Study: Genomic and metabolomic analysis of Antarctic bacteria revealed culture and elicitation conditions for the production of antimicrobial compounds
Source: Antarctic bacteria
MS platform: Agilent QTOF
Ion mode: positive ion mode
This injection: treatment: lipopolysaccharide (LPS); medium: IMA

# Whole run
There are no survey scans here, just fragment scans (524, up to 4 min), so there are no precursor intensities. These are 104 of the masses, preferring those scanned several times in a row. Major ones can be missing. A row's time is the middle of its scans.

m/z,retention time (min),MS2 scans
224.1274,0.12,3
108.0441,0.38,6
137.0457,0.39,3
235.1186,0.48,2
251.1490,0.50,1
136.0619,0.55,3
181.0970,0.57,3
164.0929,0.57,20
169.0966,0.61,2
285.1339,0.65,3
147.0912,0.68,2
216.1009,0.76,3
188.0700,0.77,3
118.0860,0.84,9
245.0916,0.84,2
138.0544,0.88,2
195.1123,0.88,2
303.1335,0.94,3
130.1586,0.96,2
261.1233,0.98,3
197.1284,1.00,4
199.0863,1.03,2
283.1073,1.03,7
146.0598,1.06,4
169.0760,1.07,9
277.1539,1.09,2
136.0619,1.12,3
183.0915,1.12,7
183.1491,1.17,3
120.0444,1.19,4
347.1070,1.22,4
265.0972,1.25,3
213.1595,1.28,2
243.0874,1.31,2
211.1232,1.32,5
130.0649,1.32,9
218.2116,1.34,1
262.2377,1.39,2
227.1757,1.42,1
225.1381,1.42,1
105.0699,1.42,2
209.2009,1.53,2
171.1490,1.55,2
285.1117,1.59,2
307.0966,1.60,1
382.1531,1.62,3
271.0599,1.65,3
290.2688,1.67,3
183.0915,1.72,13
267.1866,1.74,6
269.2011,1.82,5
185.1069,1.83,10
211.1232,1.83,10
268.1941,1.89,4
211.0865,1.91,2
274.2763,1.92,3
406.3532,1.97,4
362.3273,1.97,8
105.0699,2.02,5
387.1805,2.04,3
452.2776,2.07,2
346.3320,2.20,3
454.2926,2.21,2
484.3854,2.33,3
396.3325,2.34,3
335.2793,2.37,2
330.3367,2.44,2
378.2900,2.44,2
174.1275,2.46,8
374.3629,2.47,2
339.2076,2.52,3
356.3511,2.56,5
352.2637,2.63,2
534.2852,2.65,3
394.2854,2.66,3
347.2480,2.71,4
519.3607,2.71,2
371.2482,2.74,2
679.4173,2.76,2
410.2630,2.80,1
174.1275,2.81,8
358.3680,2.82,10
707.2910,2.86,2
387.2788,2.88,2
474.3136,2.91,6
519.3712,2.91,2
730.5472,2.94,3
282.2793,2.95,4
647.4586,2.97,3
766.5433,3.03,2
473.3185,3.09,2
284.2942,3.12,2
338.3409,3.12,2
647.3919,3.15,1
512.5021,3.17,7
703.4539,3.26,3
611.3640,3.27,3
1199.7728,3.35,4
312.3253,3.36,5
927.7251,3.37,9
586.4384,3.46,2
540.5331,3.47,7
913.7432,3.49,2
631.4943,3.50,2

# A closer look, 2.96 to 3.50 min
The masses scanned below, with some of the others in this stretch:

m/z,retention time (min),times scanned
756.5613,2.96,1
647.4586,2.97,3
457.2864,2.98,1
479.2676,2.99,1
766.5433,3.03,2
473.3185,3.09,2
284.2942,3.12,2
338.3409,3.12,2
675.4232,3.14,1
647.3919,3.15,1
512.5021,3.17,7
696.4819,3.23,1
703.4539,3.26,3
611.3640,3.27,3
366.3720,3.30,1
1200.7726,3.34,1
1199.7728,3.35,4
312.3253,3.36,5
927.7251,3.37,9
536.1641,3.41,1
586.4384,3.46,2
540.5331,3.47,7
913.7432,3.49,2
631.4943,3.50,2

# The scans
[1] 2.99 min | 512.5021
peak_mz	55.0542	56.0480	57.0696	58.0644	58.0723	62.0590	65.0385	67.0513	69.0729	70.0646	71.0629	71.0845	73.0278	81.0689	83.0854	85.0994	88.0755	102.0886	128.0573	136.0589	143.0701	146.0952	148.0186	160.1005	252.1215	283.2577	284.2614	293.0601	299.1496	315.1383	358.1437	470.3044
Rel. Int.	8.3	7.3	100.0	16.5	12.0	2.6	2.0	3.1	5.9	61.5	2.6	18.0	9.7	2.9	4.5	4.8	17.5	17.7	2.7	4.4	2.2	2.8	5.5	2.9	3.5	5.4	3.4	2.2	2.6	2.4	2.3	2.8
Candidate ion formulas, none certain: C32H66NO3+ 0.74. Assuming C32H66NO3+: assigned ions: 88.0755 C4H10NO+, 85.0994 C6H13+, 83.0854 C6H11+, 73.0278 C3H5O2+, 71.0845 C5H11+, 70.0646 C4H8N+, 58.0644 C3H8N+, 57.0696 C4H9+, 56.0480 C3H6N+, 55.0542 C4H7+. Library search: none.

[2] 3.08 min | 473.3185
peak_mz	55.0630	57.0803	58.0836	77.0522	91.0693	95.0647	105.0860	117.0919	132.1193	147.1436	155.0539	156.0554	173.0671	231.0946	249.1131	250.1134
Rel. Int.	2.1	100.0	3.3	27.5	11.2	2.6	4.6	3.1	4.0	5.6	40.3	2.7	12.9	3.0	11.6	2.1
Ion formula C29H46O3P+; adduct and structure open. A better scan would help confirm this. Some main peaks are unassigned, so the spectrum may be mixed.

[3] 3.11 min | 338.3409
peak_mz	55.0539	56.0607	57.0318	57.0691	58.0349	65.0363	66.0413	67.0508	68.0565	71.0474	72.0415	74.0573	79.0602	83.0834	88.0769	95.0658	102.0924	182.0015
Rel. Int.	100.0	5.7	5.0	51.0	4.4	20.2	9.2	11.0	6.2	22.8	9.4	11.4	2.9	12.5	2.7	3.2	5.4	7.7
Ion formula C22H44NO+; adduct and structure open. A better scan would help confirm this.
Peak assignments:
- 55.0539 = C4H7+
- 57.0318 = C3H5O+
- 57.0691 = C4H9+
- 71.0474 = C4H7O+
- 102.0924 = C5H12NO+

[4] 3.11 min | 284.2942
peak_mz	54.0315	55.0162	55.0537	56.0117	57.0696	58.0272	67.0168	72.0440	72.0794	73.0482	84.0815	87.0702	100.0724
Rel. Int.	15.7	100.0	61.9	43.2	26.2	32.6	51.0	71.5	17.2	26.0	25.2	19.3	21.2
Ion C18H38NO+, likely [M+H]+ of C18H37NO; structure open.
Peak assignments:
- 55.0162 = C3H3O+
- 55.0537 = C4H7+
- 57.0696 = C4H9+
- 58.0272 = C2H4NO+
- 72.0440 = C3H6NO+
- 72.0794 = C4H10N+
- 84.0815 = C5H10N+

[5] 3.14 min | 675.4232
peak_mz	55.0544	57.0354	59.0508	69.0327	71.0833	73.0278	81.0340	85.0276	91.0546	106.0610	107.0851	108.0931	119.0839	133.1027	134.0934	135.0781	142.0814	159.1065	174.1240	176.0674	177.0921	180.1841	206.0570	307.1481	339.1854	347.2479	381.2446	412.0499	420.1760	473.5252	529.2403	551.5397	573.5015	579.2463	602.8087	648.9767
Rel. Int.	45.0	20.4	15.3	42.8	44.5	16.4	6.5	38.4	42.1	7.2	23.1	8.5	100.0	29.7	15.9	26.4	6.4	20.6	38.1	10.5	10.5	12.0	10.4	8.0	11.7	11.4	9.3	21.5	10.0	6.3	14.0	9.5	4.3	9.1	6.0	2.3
Low-mass fragments fit 91.0546 C7H7+, 73.0278 C3H5O2+, 55.0544 C4H7+. Commonly read as 91.0546 (benzyl or tropylium), though other structures fit. Formula: undetermined. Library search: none.

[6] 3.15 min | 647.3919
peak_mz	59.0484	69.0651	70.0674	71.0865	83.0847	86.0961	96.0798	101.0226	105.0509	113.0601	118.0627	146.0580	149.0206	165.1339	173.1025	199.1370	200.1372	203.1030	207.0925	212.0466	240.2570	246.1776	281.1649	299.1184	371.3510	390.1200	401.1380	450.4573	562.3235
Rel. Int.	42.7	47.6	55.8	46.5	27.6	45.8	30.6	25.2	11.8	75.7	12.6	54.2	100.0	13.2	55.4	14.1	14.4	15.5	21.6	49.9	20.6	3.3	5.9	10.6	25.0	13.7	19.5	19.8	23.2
Low-mass fragments fit 86.0961 C5H12N+, 83.0847 C6H11+, 71.0865 C5H11+, 59.0484 C3H7O+. Commonly read as 86.0961 (leucine or isoleucine immonium), though other structures fit. Formula: undetermined. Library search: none.

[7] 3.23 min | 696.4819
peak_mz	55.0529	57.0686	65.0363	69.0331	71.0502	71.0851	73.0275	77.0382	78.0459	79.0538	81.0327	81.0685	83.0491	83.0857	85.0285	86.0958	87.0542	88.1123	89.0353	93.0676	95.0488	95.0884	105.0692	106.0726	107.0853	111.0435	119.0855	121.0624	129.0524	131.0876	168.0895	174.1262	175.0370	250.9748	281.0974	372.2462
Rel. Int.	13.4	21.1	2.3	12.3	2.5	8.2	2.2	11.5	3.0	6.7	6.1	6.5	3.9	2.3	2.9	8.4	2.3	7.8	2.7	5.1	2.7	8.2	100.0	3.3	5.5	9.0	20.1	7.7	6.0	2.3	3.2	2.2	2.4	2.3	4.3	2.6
Tentative composition C42H66NO7+.
Peak assignments:
- 55.0529 = C4H7+
- 57.0686 = C4H9+
- 69.0331 = C4H5O+
- 71.0851 = C5H11+
- 77.0382 = C6H5+
- 79.0538 = C6H7+
- 81.0327 = C5H5O+
- 81.0685 = C6H9+
- 86.0958 = C5H12N+
- 88.1123 = C5H14N+
- 105.0692 = C8H9+
- 107.0853 = C8H11+
- 111.0435 = C6H7O2+
- 119.0855 = C9H11+
- 281.0974 = C21H13O+

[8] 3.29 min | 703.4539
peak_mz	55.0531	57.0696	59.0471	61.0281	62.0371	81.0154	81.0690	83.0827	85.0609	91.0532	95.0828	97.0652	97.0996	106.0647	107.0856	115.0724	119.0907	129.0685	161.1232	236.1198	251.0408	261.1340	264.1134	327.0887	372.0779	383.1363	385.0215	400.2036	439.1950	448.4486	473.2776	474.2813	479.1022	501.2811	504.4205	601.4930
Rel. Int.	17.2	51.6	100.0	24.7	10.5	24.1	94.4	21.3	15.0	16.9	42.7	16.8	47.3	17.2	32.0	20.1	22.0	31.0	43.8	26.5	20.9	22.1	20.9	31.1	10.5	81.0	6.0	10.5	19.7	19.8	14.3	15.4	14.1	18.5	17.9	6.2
Low-mass fragments fit 107.0856 C8H11+, 97.0996 C7H13+, 61.0281 C2H5O2+, 57.0696 C4H9+, 55.0531 C4H7+. Formula: undetermined. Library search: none.

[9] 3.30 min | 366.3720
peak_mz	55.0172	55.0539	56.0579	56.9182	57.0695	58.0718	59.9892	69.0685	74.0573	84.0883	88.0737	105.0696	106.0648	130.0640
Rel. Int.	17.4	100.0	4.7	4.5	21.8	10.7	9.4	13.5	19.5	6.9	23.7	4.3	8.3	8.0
Candidate ion formulas, none certain: C24H48NO+ 0.59. If right, neutral C24H47NO, [M+H]+. Assuming C24H48NO+: fragment formulas: 105.0696 C8H9+, 69.0685 C5H9+, 57.0695 C4H9+, 55.0539 C4H7+, 55.0172 C3H3O+. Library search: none.

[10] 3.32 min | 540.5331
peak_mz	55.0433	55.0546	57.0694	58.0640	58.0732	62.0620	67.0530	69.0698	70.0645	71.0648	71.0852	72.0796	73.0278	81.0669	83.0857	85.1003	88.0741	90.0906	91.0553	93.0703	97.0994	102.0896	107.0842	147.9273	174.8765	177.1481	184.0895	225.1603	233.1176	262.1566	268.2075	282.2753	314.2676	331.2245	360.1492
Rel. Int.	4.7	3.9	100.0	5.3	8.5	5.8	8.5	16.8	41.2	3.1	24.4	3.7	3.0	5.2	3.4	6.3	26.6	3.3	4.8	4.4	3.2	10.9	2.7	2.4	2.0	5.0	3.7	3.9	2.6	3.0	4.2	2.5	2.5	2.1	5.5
Candidate ion formulas, none certain: C34H70NO3+ 0.80. If right, neutral C34H69NO3, [M+H]+. Assuming C34H70NO3+: peaks explained: 177.1481 C9H21O3+, 102.0896 C5H12NO+, 93.0703 C7H9+, 91.0553 C7H7+, 88.0741 C4H10NO+, 85.1003 C6H13+, 71.0852 C5H11+, 70.0645 C4H8N+, 69.0698 C5H9+, 67.0530 C5H7+, 58.0640 C3H8N+, 57.0694 C4H9+. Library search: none.

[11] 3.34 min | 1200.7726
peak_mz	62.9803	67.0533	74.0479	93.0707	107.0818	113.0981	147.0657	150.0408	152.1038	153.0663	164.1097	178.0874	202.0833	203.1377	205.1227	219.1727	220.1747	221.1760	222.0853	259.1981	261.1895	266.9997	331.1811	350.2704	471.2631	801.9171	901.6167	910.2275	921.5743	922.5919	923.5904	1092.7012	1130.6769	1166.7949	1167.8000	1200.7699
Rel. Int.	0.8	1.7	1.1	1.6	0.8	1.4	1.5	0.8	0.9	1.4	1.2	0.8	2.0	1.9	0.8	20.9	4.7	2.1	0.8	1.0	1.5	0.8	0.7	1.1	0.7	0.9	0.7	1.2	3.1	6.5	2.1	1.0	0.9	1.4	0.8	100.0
Likely Antioxidant 1010, CC(C)(C)c1cc(CCC(=O)OCC(COC(=O)CCc2cc(C(C)(C)C)c(O)c(C(C)(C)C)c2)(COC(=O)CCc2cc(C(C)(C)C)c(O)c(C(C)(C)C)c2)COC(=O)CCc2cc(C(C)(C)C)c(O)c(C(C)(C)C)c2)cc(C(C)(C)C)c1O (C73H108O12, [M+Na]+). What was isolated is the M+1 isotope of that ion.

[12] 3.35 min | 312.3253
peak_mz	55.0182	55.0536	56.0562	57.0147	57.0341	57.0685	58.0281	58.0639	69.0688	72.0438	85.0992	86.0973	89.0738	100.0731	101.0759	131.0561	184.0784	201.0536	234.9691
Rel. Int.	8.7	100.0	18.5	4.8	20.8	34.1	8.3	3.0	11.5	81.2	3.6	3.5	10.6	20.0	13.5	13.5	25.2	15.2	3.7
Ion C20H42NO+, likely [M+H]+ of C20H41NO; structure open. Class: Fatty Acyls.
Peak assignments:
- 55.0182 = C3H3O+
- 55.0536 = C4H7+
- 57.0341 = C3H5O+
- 57.0685 = C4H9+
- 58.0281 = C2H4NO+
- 69.0688 = C5H9+
- 72.0438 = C3H6NO+

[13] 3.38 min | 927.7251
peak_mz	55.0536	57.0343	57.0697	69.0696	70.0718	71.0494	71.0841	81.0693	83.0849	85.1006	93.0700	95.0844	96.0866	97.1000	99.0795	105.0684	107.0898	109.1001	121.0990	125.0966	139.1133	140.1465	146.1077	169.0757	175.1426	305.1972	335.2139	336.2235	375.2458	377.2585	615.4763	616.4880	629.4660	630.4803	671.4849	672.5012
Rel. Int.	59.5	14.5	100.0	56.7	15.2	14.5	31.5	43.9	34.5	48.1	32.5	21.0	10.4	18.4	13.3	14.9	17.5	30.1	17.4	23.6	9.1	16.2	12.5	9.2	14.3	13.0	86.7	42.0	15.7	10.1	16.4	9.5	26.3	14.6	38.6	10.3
Tentative composition C55H100NaO9+.
Peak assignments:
- 55.0536 = C4H7+
- 57.0343 = C3H5O+
- 57.0697 = C4H9+
- 69.0696 = C5H9+
- 71.0494 = C4H7O+
- 71.0841 = C5H11+
- 81.0693 = C6H9+
- 83.0849 = C6H11+
- 85.1006 = C6H13+
- 93.0700 = C7H9+
- 97.1000 = C7H13+
- 99.0795 = C6H11O+
- 109.1001 = C8H13+
- 125.0966 = C8H13O+
- 305.1972 = C15H29O6+
- 375.2458 = C21H36NaO4+
- 629.4660 = C35H65O9+
- 671.4849 = C39H68NaO7+

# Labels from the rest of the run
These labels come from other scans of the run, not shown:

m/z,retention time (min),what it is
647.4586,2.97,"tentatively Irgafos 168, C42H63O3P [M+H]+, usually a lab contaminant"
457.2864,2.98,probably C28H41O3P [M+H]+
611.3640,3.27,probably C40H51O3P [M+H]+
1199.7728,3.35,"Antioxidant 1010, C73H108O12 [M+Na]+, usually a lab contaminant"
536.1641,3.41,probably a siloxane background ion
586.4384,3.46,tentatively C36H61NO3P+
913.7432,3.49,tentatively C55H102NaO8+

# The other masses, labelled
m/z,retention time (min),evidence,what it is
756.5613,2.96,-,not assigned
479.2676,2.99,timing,probably [M+Na]+ of the molecule that gives 457.2864 (C28H41O3P)
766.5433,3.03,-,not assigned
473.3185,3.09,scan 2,probably C29H46O3P+ (the spectrum may be mixed)
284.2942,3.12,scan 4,probably C18H37NO [M+H]+
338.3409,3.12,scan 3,probably C22H44NO+
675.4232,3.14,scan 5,not assigned
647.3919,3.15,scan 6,not assigned
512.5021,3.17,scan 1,not assigned
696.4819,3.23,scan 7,tentatively C42H66NO7+
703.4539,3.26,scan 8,not assigned
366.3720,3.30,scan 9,not assigned
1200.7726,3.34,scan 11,perhaps an isotope peak of C73H108NaO12+
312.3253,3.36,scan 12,probably C20H41NO [M+H]+
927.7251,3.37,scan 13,tentatively C55H100NaO9+
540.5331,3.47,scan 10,not assigned
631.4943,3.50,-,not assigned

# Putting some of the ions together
- At 2.98 min, 2 masses probably come from one molecule, C28H41O3P: 457.2864 [M+H]+ and 479.2676 [M+Na]+.